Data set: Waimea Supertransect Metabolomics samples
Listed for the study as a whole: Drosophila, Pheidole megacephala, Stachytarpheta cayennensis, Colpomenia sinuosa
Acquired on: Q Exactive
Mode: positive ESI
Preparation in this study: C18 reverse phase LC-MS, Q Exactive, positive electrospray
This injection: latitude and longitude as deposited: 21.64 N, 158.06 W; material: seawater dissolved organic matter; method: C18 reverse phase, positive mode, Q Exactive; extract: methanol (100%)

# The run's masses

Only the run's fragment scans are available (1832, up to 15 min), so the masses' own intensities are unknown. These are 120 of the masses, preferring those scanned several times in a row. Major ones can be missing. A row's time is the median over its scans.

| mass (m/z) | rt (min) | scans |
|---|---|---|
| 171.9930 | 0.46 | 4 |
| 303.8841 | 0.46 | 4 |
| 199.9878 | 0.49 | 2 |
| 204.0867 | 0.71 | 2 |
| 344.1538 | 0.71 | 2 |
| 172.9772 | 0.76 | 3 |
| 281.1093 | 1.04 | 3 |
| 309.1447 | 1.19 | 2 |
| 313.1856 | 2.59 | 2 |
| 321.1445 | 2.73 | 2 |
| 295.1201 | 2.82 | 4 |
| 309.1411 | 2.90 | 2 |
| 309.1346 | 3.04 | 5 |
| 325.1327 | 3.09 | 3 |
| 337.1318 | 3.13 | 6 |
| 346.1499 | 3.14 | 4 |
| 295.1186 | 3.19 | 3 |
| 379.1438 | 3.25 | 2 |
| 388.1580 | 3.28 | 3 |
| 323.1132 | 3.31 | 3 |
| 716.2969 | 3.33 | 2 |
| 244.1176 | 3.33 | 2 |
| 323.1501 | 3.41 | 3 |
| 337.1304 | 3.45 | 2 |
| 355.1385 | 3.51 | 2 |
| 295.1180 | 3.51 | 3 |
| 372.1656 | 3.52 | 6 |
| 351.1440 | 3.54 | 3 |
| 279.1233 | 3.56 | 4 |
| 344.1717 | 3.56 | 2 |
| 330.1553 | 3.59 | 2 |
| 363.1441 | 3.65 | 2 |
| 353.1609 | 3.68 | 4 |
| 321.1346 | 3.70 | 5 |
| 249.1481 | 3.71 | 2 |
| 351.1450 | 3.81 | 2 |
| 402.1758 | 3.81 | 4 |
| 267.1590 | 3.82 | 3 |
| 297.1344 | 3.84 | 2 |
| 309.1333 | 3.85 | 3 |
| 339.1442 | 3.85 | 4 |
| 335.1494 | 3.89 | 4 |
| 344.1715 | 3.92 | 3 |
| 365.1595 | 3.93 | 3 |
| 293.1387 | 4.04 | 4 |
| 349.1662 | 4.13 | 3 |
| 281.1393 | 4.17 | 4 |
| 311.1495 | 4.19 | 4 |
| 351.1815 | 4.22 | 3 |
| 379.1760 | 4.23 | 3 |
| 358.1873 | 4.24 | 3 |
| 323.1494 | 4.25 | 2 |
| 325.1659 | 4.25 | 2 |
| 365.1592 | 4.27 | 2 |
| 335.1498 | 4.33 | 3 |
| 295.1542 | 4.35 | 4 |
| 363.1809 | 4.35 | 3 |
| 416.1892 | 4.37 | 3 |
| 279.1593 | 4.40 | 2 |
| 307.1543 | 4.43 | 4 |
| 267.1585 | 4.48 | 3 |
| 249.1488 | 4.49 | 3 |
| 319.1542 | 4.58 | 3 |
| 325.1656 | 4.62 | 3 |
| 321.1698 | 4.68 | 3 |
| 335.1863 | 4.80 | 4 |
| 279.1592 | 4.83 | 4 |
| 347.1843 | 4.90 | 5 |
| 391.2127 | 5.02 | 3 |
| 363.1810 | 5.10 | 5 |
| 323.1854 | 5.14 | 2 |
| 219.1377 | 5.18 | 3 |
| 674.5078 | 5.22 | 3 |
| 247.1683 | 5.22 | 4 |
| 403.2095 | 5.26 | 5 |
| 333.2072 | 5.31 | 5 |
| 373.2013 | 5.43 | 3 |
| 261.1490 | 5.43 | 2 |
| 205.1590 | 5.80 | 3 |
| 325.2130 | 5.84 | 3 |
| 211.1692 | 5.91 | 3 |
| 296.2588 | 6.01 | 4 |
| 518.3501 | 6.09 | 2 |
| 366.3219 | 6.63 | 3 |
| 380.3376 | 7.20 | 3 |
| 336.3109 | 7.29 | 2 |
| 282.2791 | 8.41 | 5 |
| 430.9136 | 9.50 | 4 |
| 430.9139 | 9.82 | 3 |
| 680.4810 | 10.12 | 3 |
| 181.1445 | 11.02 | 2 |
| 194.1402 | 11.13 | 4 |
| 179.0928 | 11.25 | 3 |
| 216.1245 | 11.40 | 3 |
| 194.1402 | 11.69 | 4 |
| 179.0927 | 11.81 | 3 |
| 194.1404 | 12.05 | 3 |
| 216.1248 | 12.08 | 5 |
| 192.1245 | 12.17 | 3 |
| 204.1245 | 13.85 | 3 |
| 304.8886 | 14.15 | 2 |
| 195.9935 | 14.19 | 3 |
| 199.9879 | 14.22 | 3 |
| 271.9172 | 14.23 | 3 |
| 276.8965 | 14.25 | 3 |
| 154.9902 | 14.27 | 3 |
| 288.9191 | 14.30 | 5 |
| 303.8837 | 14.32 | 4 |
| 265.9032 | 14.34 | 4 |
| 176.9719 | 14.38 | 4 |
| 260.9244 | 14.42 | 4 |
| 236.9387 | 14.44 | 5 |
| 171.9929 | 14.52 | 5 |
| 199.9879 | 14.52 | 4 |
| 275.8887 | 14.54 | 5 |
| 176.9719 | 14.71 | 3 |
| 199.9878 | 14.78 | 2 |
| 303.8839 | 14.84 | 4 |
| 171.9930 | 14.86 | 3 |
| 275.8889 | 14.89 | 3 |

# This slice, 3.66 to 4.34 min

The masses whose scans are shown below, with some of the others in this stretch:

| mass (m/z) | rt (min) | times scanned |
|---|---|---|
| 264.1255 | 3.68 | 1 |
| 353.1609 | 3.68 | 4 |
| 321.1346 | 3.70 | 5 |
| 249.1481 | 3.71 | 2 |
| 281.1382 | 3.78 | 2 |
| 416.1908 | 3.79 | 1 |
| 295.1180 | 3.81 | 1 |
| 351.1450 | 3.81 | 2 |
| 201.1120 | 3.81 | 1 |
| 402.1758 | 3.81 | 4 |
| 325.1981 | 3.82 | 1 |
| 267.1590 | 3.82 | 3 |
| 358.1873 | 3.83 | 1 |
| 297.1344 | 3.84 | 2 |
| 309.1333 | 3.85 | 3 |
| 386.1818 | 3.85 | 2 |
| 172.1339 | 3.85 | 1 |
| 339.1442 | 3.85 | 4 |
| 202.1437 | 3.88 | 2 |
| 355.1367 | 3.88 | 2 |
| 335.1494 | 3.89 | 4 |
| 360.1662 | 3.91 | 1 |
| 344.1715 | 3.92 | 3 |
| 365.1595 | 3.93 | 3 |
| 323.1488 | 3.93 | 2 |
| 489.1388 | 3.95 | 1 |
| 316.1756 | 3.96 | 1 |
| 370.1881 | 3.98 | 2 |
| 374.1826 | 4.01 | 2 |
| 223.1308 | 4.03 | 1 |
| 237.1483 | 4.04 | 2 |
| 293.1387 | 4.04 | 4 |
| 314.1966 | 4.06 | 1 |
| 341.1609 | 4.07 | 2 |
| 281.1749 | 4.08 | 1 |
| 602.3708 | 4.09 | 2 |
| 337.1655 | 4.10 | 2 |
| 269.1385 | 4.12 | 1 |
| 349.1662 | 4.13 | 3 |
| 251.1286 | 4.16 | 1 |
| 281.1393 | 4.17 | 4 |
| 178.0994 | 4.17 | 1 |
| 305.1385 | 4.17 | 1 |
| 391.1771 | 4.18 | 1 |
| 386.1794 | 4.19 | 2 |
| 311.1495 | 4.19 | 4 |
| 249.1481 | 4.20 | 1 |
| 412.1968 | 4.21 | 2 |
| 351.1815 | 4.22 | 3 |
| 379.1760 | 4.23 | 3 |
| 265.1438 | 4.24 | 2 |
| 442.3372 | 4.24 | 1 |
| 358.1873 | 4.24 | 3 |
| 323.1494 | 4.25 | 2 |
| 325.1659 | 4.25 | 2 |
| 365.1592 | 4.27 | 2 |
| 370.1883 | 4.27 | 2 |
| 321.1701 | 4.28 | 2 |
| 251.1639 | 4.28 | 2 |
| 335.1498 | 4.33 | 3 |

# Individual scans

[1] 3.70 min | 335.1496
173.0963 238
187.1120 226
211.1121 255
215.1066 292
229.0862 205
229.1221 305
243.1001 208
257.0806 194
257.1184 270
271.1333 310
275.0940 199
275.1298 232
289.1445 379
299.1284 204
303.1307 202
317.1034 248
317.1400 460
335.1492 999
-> Likely formula C18H22O6 ([M+H]+, ion C18H23O6+). (p = 0.75).
Peaks:
173.0963: C12H13O+ (C6H10O5 lost)
187.1120: C13H15O+ (C5H8O5 lost)
211.1121: C15H15O+ (C3H8O5 lost)
215.1066: C14H15O2+ (C4H8O4 lost)
229.0862: C14H13O3+ (C4H10O3 lost)
229.1221: C15H17O2+ (C3H6O4 lost)
257.0806: C15H13O4+
257.1184: C16H17O3+ (C2H6O3 lost)
271.1333: C17H19O3+ (CH2O2 + H2O lost)
275.0940: C15H15O5+ (C3H8O lost)
275.1298: C16H19O4+ (C2H4O2 lost)
289.1445: C17H21O4+ (CH2O2 lost)
299.1284: C18H19O4+ (2 H2O lost)
317.1400: C18H21O5+ (H2O lost)
335.1492: precursor

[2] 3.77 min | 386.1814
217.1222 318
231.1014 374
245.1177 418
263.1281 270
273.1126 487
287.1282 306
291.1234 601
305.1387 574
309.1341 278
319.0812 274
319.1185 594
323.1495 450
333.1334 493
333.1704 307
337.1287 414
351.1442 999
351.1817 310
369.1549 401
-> Likely formula C18H24O8 ([M+NH4]+, ion C18H28NO8+). (p = 0.97).
Peaks:
217.1222: C14H17O2+ (C4H11NO6 lost)
245.1177: C15H17O3+
263.1281: C15H19O4+ (C3H9NO4 lost)
273.1126: C16H17O4+
287.1282: C17H19O4+
291.1234: C16H19O5+
305.1387: C17H21O5+
309.1341: C16H21O6+ (C2H7NO2 lost)
319.1185: C17H19O6+
323.1495: C17H23O6+ (CH5NO2 lost)
333.1334: C18H21O6+ (2 H2O + NH3 lost)
337.1287: C17H21O7+
351.1442: C18H23O7+ (H2O + NH3 lost)
369.1549: C18H25O8+ (NH3 lost)

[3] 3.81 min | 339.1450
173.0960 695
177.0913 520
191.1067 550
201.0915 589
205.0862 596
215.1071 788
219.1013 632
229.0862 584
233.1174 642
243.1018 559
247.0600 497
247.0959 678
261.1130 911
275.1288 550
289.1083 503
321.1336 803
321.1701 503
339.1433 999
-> Likely formula C17H22O7 ([M+H]+, ion C17H23O7+). (p = 0.86).
Peaks:
173.0960: C12H13O+ (C5H10O6 lost)
177.0913: C11H13O2+ (C6H10O5 lost)
191.1067: C12H15O2+ (C5H8O5 lost)
201.0915: C13H13O2+ (C4H10O5 lost)
205.0862: C12H13O3+ (C5H10O4 lost)
215.1071: C14H15O2+ (C3H8O5 lost)
219.1013: C13H15O3+ (C4H8O4 lost)
229.0862: C14H13O3+
233.1174: C14H17O3+ (C3H6O4 lost)
243.1018: C15H15O3+
261.1130: C15H17O4+ (C2H6O3 lost)
275.1288: C16H19O4+ (CH2O2 + H2O lost)
289.1083: C16H17O5+
321.1336: C17H21O6+ (H2O lost)
339.1433: precursor

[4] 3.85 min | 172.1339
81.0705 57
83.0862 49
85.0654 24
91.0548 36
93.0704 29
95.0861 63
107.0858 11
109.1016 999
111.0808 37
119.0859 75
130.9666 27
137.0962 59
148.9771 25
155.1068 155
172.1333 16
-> Likely formula C9H14O2 ([M+NH4]+, ion C9H18NO2+). (p = 0.83).
Peaks:
81.0705: C6H9+ (C3H9NO2 lost)
83.0862: C6H11+ (C3H7NO2 lost)
95.0861: C7H11+ (C2H7NO2 lost)
109.1016: C8H13+ (CH5NO2 lost)
119.0859: C9H11+ (2 H2O + NH3 lost)
137.0962: C9H13O+ (H2O + NH3 lost)
155.1068: C9H15O2+ (NH3 lost)
172.1333: precursor

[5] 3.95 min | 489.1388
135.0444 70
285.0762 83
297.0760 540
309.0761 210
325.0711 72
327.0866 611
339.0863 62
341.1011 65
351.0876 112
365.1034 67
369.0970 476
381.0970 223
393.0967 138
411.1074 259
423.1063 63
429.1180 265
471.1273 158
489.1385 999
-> Likely formula C24H24O11 ([M+H]+, ion C24H25O11+). (p = 0.98). Class: Flavonoids.
Peaks:
135.0444: C8H7O2+
285.0762: C16H13O5+
297.0760: C17H13O5+ (C7H12O6 lost)
309.0761: C18H13O5+ (C6H12O6 lost)
325.0711: C18H13O6+ (C6H12O5 lost)
327.0866: C18H15O6+ (C6H10O5 lost)
339.0863: C19H15O6+ (C5H10O5 lost)
351.0876: C20H15O6+ (C4H10O5 lost)
365.1034: C21H17O6+ (C3H8O5 lost)
369.0970: C20H17O7+ (C4H8O4 lost)
381.0970: C21H17O7+ (C3H8O4 lost)
393.0967: C22H17O7+
411.1074: C22H19O8+ (C2H6O3 lost)
429.1180: C22H21O9+ (C2H4O2 lost)
489.1385: precursor
Candidates for C24H24O11 [M+H]+, with the chance of each:
COc1ccc(-c2cc(=O)c3c(O)cc(O)c(C4OC(CO)C(O)C(O)C4OC(C)=O)c3o2)cc1 (in silico), p=0.15
not listed, p=0.85

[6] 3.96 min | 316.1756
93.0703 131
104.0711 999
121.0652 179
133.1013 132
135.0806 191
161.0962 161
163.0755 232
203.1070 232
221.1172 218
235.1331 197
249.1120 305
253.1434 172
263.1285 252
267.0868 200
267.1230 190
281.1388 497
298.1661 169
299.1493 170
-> Ion formula C15H26NO6+; adduct and structure open. (p = 1.00).
Peaks:
93.0703: C7H9+
121.0652: C8H9O+ (C7H17NO5 lost)
133.1013: C10H13+ (C5H13NO6 lost)
135.0806: C9H11O+ (C6H15NO5 lost)
161.0962: C11H13O+
163.0755: C10H11O2+
203.1070: C13H15O2+
221.1172: C13H17O3+
235.1331: C14H19O3+
249.1120: C14H17O4+
253.1434: C14H21O4+ (CH5NO2 lost)
263.1285: C15H19O4+ (2 H2O + NH3 lost)
267.1230: C14H19O5+
281.1388: C15H21O5+ (H2O + NH3 lost)
298.1661: C15H24NO5+ (H2O lost)
299.1493: C15H23O6+ (NH3 lost)

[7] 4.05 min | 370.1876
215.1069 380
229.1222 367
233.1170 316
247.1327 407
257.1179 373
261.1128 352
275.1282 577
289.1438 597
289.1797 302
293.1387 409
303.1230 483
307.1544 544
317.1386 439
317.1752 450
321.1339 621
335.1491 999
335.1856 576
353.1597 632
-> Likely formula C18H24O7 ([M+NH4]+, ion C18H28NO7+). (p = 0.96).
Peaks:
229.1222: C15H17O2+
233.1170: C14H17O3+ (C4H11NO4 lost)
247.1327: C15H19O3+ (C3H9NO4 lost)
257.1179: C16H17O3+
261.1128: C15H17O4+
275.1282: C16H19O4+
289.1438: C17H21O4+
293.1387: C16H21O5+ (C2H7NO2 lost)
303.1230: C17H19O5+
307.1544: C17H23O5+ (CH5NO2 lost)
317.1386: C18H21O5+ (2 H2O + NH3 lost)
321.1339: C17H21O6+
335.1491: C18H23O6+ (H2O + NH3 lost)
353.1597: C18H25O7+ (NH3 lost)

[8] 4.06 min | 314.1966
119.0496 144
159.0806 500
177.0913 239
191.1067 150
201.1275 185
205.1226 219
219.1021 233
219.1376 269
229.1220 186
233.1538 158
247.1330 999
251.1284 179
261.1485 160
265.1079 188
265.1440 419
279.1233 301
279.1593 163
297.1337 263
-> Best ion formula, uncertain: C16H28NO5+. (p = 0.84).
Peaks:
119.0496: C8H7O+
159.0806: C11H11O+
201.1275: C14H17O+
205.1226: C13H17O2+
219.1021: C13H15O3+
219.1376: C14H19O2+
229.1220: C15H17O2+
233.1538: C15H21O2+
247.1330: C15H19O3+
251.1284: C14H19O4+
261.1485: C16H21O3+ (2 H2O + NH3 lost)
265.1440: C15H21O4+
279.1593: C16H23O4+ (H2O + NH3 lost)

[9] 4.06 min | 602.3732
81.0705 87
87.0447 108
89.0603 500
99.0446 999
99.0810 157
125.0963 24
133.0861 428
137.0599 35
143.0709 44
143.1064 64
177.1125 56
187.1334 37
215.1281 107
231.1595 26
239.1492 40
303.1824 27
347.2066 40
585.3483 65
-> Likely formula C27H52O13 ([M+NH4]+, ion C27H56NO13+). (p = 0.98).
Peaks:
81.0705: C6H9+
87.0447: C4H7O2+
89.0603: C4H9O2+
99.0446: C5H7O2+
99.0810: C6H11O+
133.0861: C6H13O3+
143.0709: C7H11O3+
143.1064: C8H15O2+
177.1125: C8H17O4+
215.1281: C11H19O4+
239.1492: C10H23O6+
585.3483: C27H53O13+ (NH3 lost)

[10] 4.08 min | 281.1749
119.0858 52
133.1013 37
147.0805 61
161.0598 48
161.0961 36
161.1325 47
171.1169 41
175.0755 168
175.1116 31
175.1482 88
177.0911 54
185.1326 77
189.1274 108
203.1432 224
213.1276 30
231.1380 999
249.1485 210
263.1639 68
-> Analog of 5,8-Dihydroxy-3,5,8-trimethyl-4a,5,6,7,7a,8,9,9a-octahydroazuleno[6,5-b]furan-2(4H)-one (CC1=C2CC3C(CCC3(C)O)C(C)(O)CC2OC1=O); mass difference +14.0157, +CH2. Likely C16H24O4, observed as [M+H]+. Suggests one more CH2 (methylated form or homolog). The link is tentative.
Peaks:
119.0858: C9H11+ (C7H14O4 lost)
133.1013: C10H13+ (C6H12O4 lost)
147.0805: C10H11O+ (C6H14O3 lost)
161.0961: C11H13O+ (C5H12O3 lost)
161.1325: C12H17+ (C4H8O4 lost)
171.1169: C13H15+
175.1116: C12H15O+ (C4H10O3 lost)
175.1482: C13H19+ (C3H6O4 lost)
177.0911: C11H13O2+ (C5H12O2 lost)
185.1326: C14H17+
189.1274: C13H17O+ (C3H8O3 lost)
203.1432: C14H19O+ (C2H6O3 lost)
213.1276: C15H17O+
231.1380: C15H19O2+
249.1485: C15H21O3+ (CH4O lost)
263.1639: C16H23O3+ (H2O lost)

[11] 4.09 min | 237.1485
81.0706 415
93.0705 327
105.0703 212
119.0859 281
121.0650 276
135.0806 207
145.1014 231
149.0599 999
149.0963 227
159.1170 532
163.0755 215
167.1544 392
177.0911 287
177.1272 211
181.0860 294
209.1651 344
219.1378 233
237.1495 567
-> Ion formula C14H21O3+; adduct and structure open. (p = 1.00).
Peaks:
81.0706: C6H9+ (C8H12O3 lost)
93.0705: C7H9+ (C7H12O3 lost)
105.0703: C8H9+ (C6H12O3 lost)
119.0859: C9H11+ (C5H10O3 lost)
121.0650: C8H9O+ (C6H12O2 lost)
135.0806: C9H11O+ (C5H10O2 lost)
145.1014: C11H13+ (C3H8O3 lost)
149.0599: C9H9O2+ (C5H12O lost)
149.0963: C10H13O+ (C4H8O2 lost)
159.1170: C12H15+ (C2H6O3 lost)
163.0755: C10H11O2+ (C4H10O lost)
177.0911: C11H13O2+ (C3H8O lost)
177.1272: C12H17O+ (C2H4O2 lost)
181.0860: C10H13O3+ (C4H8 lost)
219.1378: C14H19O2+ (H2O lost)
237.1495: precursor

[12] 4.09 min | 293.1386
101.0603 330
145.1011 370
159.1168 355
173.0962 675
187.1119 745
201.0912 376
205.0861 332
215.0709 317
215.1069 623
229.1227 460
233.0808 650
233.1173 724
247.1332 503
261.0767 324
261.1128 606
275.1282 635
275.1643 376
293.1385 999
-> Ion formula C16H21O5+; adduct and structure open. (p = 1.00).
Peaks:
101.0603: C5H9O2+ (C11H12O3 lost)
145.1011: C11H13+ (C5H8O5 lost)
159.1168: C12H15+ (C4H6O5 lost)
173.0962: C12H13O+ (C4H8O4 lost)
187.1119: C13H15O+ (C3H6O4 lost)
201.0912: C13H13O2+ (C3H8O3 lost)
205.0861: C12H13O3+ (C4H8O2 lost)
215.0709: C13H11O3+
215.1069: C14H15O2+ (C2H6O3 lost)
229.1227: C15H17O2+ (CH2O2 + H2O lost)
233.0808: C13H13O4+ (C3H8O lost)
233.1173: C14H17O3+ (C2H4O2 lost)
247.1332: C15H19O3+ (CH2O2 lost)
261.1128: C15H17O4+ (CH4O lost)
275.1282: C16H19O4+ (H2O lost)
293.1385: precursor

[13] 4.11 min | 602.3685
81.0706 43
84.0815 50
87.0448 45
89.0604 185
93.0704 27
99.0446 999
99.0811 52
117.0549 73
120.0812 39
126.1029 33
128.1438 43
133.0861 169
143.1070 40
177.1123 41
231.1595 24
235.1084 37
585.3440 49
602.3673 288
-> By mass alone: 117.0549 C5H9O3+, 99.0811 C6H11O+, 99.0446 C5H7O2+, 89.0604 C4H9O2+, 84.0815 C5H10N+. Commonly read as 89.0604 (polyethylene glycol unit), though other structures fit. Tentative formulas, best first: C29H52N3O10+ 0.14. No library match.

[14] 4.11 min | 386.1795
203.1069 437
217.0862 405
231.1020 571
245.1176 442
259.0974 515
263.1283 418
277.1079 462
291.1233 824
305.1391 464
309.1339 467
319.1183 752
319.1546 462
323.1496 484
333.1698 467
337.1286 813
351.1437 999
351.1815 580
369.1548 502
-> Likely formula C18H24O8 ([M+NH4]+, ion C18H28NO8+). (p = 0.97).
Peaks:
203.1069: C13H15O2+ (C5H13NO6 lost)
245.1176: C15H17O3+
259.0974: C15H15O4+
263.1283: C15H19O4+ (C3H9NO4 lost)
277.1079: C15H17O5+
291.1233: C16H19O5+
305.1391: C17H21O5+
309.1339: C16H21O6+ (C2H7NO2 lost)
319.1183: C17H19O6+
323.1496: C17H23O6+ (CH5NO2 lost)
337.1286: C17H21O7+
351.1437: C18H23O7+ (H2O + NH3 lost)
369.1548: C18H25O8+ (NH3 lost)

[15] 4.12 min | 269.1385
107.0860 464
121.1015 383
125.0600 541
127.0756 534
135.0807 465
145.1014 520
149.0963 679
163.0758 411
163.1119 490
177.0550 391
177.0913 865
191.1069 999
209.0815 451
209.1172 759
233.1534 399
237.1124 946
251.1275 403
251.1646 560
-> Ion formula C14H21O5+; adduct and structure open. (p = 1.00).
Peaks:
107.0860: C8H11+ (C6H10O5 lost)
121.1015: C9H13+ (C5H8O5 lost)
125.0600: C7H9O2+ (C7H12O3 lost)
127.0756: C7H11O2+ (C7H10O3 lost)
135.0807: C9H11O+ (C5H10O4 lost)
145.1014: C11H13+ (C3H8O5 lost)
149.0963: C10H13O+ (C4H8O4 lost)
163.0758: C10H11O2+ (C4H10O3 lost)
163.1119: C11H15O+ (C3H6O4 lost)
177.0913: C11H13O2+ (C3H8O3 lost)
191.1069: C12H15O2+ (C2H6O3 lost)
209.0815: C11H13O4+ (C3H8O lost)
209.1172: C12H17O3+ (C2H4O2 lost)
237.1124: C13H17O4+ (CH4O lost)
251.1275: C14H19O4+ (H2O lost)

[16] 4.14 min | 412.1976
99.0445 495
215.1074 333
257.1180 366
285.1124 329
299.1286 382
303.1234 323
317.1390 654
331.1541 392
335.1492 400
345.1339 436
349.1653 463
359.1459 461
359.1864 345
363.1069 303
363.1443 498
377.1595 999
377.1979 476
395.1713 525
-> Likely formula C20H26O8 ([M+NH4]+, ion C20H30NO8+). (p = 0.94).
Peaks:
99.0445: C5H7O2+
215.1074: C14H15O2+ (C6H15NO6 lost)
285.1124: C17H17O4+
299.1286: C18H19O4+
303.1234: C17H19O5+
317.1390: C18H21O5+
331.1541: C19H23O5+
335.1492: C18H23O6+ (C2H7NO2 lost)
345.1339: C19H21O6+
349.1653: C19H25O6+ (CH5NO2 lost)
363.1443: C19H23O7+
377.1595: C20H25O7+ (H2O + NH3 lost)
395.1713: C20H27O8+ (NH3 lost)

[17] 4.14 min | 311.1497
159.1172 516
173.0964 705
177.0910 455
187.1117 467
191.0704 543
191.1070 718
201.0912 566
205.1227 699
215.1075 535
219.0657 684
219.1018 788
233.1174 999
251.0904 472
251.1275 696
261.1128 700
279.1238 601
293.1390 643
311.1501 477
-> Ion formula C16H23O6+; adduct and structure open. (p = 1.00).
Peaks:
159.1172: C12H15+ (C4H8O6 lost)
173.0964: C12H13O+ (C4H10O5 lost)
177.0910: C11H13O2+ (C5H10O4 lost)
187.1117: C13H15O+ (C3H8O5 lost)
191.0704: C11H11O3+ (C5H12O3 lost)
191.1070: C12H15O2+ (C4H8O4 lost)
201.0912: C13H13O2+
205.1227: C13H17O2+ (C3H6O4 lost)
215.1075: C14H15O2+
219.1018: C13H15O3+ (C3H8O3 lost)
233.1174: C14H17O3+ (C2H6O3 lost)
251.1275: C14H19O4+ (C2H4O2 lost)
261.1128: C15H17O4+
279.1238: C15H19O5+ (CH4O lost)
293.1390: C16H21O5+ (H2O lost)
311.1501: precursor

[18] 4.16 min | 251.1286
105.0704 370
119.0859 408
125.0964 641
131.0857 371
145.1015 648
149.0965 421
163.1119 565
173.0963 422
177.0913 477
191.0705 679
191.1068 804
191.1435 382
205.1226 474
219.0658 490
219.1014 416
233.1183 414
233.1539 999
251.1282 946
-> Likely formula C14H18O4 ([M+H]+, ion C14H19O4+). (p = 0.84).
Peaks:
105.0704: C8H9+ (C6H10O4 lost)
119.0859: C9H11+ (C5H8O4 lost)
125.0964: C8H13O+ (C6H6O3 lost)
131.0857: C10H11+ (C4H8O4 lost)
145.1015: C11H13+ (C3H6O4 lost)
149.0965: C10H13O+ (C4H6O3 lost)
163.1119: C11H15O+ (C3H4O3 lost)
173.0963: C12H13O+ (C2H6O3 lost)
177.0913: C11H13O2+ (C3H6O2 lost)
191.0705: C11H11O3+ (C3H8O lost)
191.1068: C12H15O2+ (C2H4O2 lost)
205.1226: C13H17O2+ (CH2O2 lost)
219.1014: C13H15O3+ (CH4O lost)
233.1183: C14H17O3+ (H2O lost)
251.1282: precursor

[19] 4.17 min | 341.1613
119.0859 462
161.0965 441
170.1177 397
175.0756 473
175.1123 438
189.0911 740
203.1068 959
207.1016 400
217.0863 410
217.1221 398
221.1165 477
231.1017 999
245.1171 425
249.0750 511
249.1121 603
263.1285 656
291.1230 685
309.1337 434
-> Likely formula C17H24O7 ([M+H]+, ion C17H25O7+). (p = 0.94).
Peaks:
119.0859: C9H11+
161.0965: C11H13O+ (C6H12O6 lost)
175.0756: C11H11O2+ (C6H14O5 lost)
175.1123: C12H15O+ (C5H10O6 lost)
189.0911: C12H13O2+ (C5H12O5 lost)
203.1068: C13H15O2+ (C4H10O5 lost)
207.1016: C12H15O3+ (C5H10O4 lost)
217.1221: C14H17O2+ (C3H8O5 lost)
231.1017: C14H15O3+
245.1171: C15H17O3+
249.1121: C14H17O4+ (C3H8O3 lost)
263.1285: C15H19O4+ (C2H6O3 lost)
291.1230: C16H19O5+
309.1337: C16H21O6+ (CH4O lost)

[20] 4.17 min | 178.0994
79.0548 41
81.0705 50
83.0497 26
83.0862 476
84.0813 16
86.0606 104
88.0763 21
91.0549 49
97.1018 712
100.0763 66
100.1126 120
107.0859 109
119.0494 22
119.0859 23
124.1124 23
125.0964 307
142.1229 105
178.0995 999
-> Tentatively 8-chlorooctanamide, NC(=O)CCCCCCCCl (C8H16ClNO, [M+H]+). (p = 0.64). Class: Fatty Acyls.
Peaks:
79.0548: C6H7+
81.0705: C6H9+
83.0862: C6H11+ (C2H6ClNO lost)
86.0606: C4H8NO+ (C4H9Cl lost)
97.1018: C7H13+ (CH4ClNO lost)
100.0763: C5H10NO+ (C3H7Cl lost)
100.1126: C6H14N+ (C2H3ClO lost)
142.1229: C8H16NO+ (HCl lost)
178.0995: precursor
Candidates for C8H16ClNO [M+H]+, with the chance of each:
8-chlorooctanamide, NC(=O)CCCCCCCCl, p=0.64
not listed, p=0.36

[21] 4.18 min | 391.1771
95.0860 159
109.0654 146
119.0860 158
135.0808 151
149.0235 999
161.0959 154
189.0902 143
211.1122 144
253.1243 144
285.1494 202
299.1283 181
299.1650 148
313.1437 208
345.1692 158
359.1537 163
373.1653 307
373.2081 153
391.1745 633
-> Likely formula C21H26O7 ([M+H]+, ion C21H27O7+). (p = 0.75).
Peaks:
95.0860: C7H11+
109.0654: C7H9O+
119.0860: C9H11+
135.0808: C9H11O+
149.0235: C8H5O3+
161.0959: C11H13O+
211.1122: C15H15O+ (C6H12O6 lost)
253.1243: C17H17O2+ (C4H10O5 lost)
285.1494: C18H21O3+ (C3H6O4 lost)
299.1283: C18H19O4+ (C3H8O3 lost)
299.1650: C19H23O3+ (C2H4O4 lost)
313.1437: C19H21O4+ (C2H6O3 lost)
345.1692: C20H25O5+ (CH2O2 lost)
373.1653: C21H25O6+ (H2O lost)
391.1745: precursor

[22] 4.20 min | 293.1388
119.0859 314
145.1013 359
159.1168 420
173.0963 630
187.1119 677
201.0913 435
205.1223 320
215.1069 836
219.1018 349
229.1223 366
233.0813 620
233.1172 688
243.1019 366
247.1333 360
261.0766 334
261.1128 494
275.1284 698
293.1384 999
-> Ion formula C16H21O5+; adduct and structure open. (p = 1.00).
Peaks:
119.0859: C9H11+ (C7H10O5 lost)
145.1013: C11H13+ (C5H8O5 lost)
159.1168: C12H15+ (C4H6O5 lost)
173.0963: C12H13O+ (C4H8O4 lost)
187.1119: C13H15O+ (C3H6O4 lost)
201.0913: C13H13O2+ (C3H8O3 lost)
205.1223: C13H17O2+ (C3H4O3 lost)
215.1069: C14H15O2+ (C2H6O3 lost)
219.1018: C13H15O3+ (C3H6O2 lost)
229.1223: C15H17O2+ (CH2O2 + H2O lost)
233.0813: C13H13O4+ (C3H8O lost)
233.1172: C14H17O3+ (C2H4O2 lost)
243.1019: C15H15O3+
247.1333: C15H19O3+ (CH2O2 lost)
261.1128: C15H17O4+ (CH4O lost)
275.1284: C16H19O4+ (H2O lost)
293.1384: precursor

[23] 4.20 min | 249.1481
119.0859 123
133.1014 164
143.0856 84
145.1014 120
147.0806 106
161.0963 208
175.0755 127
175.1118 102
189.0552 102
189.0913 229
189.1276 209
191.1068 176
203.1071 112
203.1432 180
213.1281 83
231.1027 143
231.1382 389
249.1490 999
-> Ion formula C15H21O3+; adduct and structure open. (p = 1.00).
Peaks:
119.0859: C9H11+ (C6H10O3 lost)
133.1014: C10H13+ (C5H8O3 lost)
143.0856: C11H11+ (C4H10O3 lost)
145.1014: C11H13+ (C4H8O3 lost)
147.0806: C10H11O+ (C5H10O2 lost)
161.0963: C11H13O+ (C4H8O2 lost)
175.0755: C11H11O2+ (C4H10O lost)
175.1118: C12H15O+ (C3H6O2 lost)
189.0913: C12H13O2+ (C3H8O lost)
189.1276: C13H17O+ (C2H4O2 lost)
191.1068: C12H15O2+ (C3H6O lost)
203.1071: C13H15O2+ (C2H6O lost)
203.1432: C14H19O+ (CH2O2 lost)
213.1281: C15H17O+ (2 H2O lost)
231.1382: C15H19O2+ (H2O lost)
249.1490: precursor

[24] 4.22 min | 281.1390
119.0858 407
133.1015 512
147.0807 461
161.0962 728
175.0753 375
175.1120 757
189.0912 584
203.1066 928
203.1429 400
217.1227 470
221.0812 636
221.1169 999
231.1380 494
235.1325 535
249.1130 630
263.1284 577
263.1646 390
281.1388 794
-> Ion formula C15H21O5+; adduct and structure open. (p = 1.00).
Peaks:
119.0858: C9H11+ (C6H10O5 lost)
133.1015: C10H13+ (C5H8O5 lost)
147.0807: C10H11O+ (C5H10O4 lost)
161.0962: C11H13O+ (C4H8O4 lost)
175.0753: C11H11O2+ (C4H10O3 lost)
175.1120: C12H15O+ (C3H6O4 lost)
189.0912: C12H13O2+ (C3H8O3 lost)
203.1066: C13H15O2+ (C2H6O3 lost)
203.1429: C14H19O+ (CH2O4 lost)
217.1227: C14H17O2+ (CH2O2 + H2O lost)
221.0812: C12H13O4+ (C3H8O lost)
221.1169: C13H17O3+ (C2H4O2 lost)
235.1325: C14H19O3+ (CH2O2 lost)
249.1130: C14H17O4+ (CH4O lost)
263.1284: C15H19O4+ (H2O lost)
281.1388: precursor

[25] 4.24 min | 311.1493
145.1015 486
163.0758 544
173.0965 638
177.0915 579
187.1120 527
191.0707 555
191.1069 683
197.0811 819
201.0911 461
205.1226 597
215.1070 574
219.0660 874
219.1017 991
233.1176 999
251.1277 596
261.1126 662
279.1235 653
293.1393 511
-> Likely formula C16H22O6 ([M+H]+, ion C16H23O6+). (p = 0.94).
Peaks:
145.1015: C11H13+ (C5H10O6 lost)
163.0758: C10H11O2+ (C6H12O4 lost)
173.0965: C12H13O+ (C4H10O5 lost)
177.0915: C11H13O2+ (C5H10O4 lost)
187.1120: C13H15O+ (C3H8O5 lost)
191.0707: C11H11O3+ (C5H12O3 lost)
191.1069: C12H15O2+ (C4H8O4 lost)
197.0811: C10H13O4+ (C6H10O2 lost)
201.0911: C13H13O2+
205.1226: C13H17O2+ (C3H6O4 lost)
215.1070: C14H15O2+
219.1017: C13H15O3+ (C3H8O3 lost)
233.1176: C14H17O3+ (C2H6O3 lost)
251.1277: C14H19O4+ (C2H4O2 lost)
261.1126: C15H17O4+
279.1235: C15H19O5+ (CH4O lost)
293.1393: C16H21O5+ (H2O lost)

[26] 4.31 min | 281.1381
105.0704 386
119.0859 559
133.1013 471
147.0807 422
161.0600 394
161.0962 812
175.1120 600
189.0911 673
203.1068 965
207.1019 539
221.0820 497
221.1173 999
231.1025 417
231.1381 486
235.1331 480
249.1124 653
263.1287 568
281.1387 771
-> Ion formula C15H21O5+; adduct and structure open. This scan alone may not settle the call. (p = 0.97).
Peaks:
105.0704: C8H9+ (C7H12O5 lost)
119.0859: C9H11+ (C6H10O5 lost)
133.1013: C10H13+ (C5H8O5 lost)
147.0807: C10H11O+ (C5H10O4 lost)
161.0600: C10H9O2+ (C5H12O3 lost)
161.0962: C11H13O+ (C4H8O4 lost)
175.1120: C12H15O+ (C3H6O4 lost)
189.0911: C12H13O2+ (C3H8O3 lost)
203.1068: C13H15O2+ (C2H6O3 lost)
207.1019: C12H15O3+ (C3H6O2 lost)
221.0820: C12H13O4+ (C3H8O lost)
221.1173: C13H17O3+ (C2H4O2 lost)
231.1025: C14H15O3+
235.1331: C14H19O3+ (CH2O2 lost)
249.1124: C14H17O4+ (CH4O lost)
263.1287: C15H19O4+ (H2O lost)
281.1387: precursor

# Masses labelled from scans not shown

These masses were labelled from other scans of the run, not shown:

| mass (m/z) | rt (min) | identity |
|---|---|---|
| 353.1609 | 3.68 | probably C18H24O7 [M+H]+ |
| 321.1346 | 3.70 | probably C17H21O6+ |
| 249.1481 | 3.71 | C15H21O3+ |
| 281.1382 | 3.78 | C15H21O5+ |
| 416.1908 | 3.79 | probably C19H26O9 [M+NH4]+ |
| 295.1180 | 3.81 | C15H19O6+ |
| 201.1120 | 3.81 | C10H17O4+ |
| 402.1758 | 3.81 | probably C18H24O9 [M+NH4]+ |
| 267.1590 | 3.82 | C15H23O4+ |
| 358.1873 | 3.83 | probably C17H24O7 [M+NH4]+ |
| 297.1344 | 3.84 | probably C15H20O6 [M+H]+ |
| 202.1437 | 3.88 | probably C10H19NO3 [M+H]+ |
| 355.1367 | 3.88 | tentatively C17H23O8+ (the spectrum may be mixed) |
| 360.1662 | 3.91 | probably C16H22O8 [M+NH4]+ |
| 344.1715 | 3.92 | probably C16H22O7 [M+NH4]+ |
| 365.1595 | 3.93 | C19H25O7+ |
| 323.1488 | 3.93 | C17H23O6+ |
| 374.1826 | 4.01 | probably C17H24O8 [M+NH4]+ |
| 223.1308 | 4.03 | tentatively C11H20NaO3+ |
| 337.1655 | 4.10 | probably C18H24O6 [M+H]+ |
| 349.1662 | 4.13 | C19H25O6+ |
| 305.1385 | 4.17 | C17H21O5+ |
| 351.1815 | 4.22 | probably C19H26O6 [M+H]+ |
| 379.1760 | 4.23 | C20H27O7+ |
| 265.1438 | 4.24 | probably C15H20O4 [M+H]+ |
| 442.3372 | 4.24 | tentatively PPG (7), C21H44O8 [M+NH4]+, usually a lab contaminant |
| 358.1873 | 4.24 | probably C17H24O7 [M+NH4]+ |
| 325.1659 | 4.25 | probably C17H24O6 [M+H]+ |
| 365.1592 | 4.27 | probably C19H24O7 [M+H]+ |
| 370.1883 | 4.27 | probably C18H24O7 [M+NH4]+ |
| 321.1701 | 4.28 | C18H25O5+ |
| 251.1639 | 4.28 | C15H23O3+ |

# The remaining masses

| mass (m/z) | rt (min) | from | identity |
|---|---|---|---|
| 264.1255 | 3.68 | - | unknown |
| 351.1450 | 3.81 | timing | probably [M+H-H2O]+ of the molecule that gives 386.1818 (C18H24O8) |
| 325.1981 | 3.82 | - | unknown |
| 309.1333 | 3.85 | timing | probably [M+H-H2O]+ of the molecule that gives 344.1715 (C16H22O7) |
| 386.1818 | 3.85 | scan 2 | probably C18H24O8 [M+NH4]+ |
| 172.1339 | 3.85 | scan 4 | probably C9H14O2 [M+NH4]+ |
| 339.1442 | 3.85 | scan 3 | probably C17H22O7 [M+H]+ |
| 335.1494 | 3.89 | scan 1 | probably C18H22O6 [M+H]+ |
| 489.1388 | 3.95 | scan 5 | probably C24H24O11 [M+H]+ |
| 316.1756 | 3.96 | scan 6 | C15H26NO6+ |
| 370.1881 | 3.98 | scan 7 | probably C18H24O7 [M+NH4]+ |
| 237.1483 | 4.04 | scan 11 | C14H21O3+ |
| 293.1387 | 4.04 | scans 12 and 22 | C16H21O5+ |
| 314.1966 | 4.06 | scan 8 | tentatively C16H28NO5+ |
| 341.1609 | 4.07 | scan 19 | probably C17H24O7 [M+H]+ |
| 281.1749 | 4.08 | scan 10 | probably C16H24O4 [M+H]+ |
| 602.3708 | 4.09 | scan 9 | probably C27H52O13 [M+NH4]+ |
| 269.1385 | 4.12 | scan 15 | C14H21O5+ |
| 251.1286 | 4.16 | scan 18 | probably C14H18O4 [M+H]+ |
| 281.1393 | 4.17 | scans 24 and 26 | C15H21O5+ |
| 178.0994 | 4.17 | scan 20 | tentatively 8-chlorooctanamide, C8H16ClNO [M+H]+ |
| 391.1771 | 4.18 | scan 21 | probably C21H26O7 [M+H]+ |
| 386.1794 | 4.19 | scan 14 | probably C18H24O8 [M+NH4]+ |
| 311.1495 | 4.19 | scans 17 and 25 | probably C16H22O6 [M+H]+ |
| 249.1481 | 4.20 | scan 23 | C15H21O3+ |
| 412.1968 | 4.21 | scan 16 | probably C20H26O8 [M+NH4]+ |
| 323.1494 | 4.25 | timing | probably [M+H-H2O]+ of the molecule that gives 358.1873 (C17H24O7) |
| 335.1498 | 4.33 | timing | probably [M+H-H2O]+ of the molecule that gives 370.1883 (C18H24O7) |

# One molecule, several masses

- At 3.85 min, 2 masses probably come from one molecule, C18H24O8: 386.1818 [M+NH4]+ and 351.1450 [M+H-H2O]+.
- At 3.92 min, 2 masses probably come from one molecule, C16H22O7: 344.1715 [M+NH4]+ and 309.1333 [M+H-H2O]+.
- At 4.24 min, 2 masses probably come from one molecule, C17H24O7: 358.1873 [M+NH4]+ and 323.1494 [M+H-H2O]+.
- At 4.27 min, 2 masses probably come from one molecule, C18H24O7: 370.1883 [M+NH4]+ and 335.1498 [M+H-H2O]+.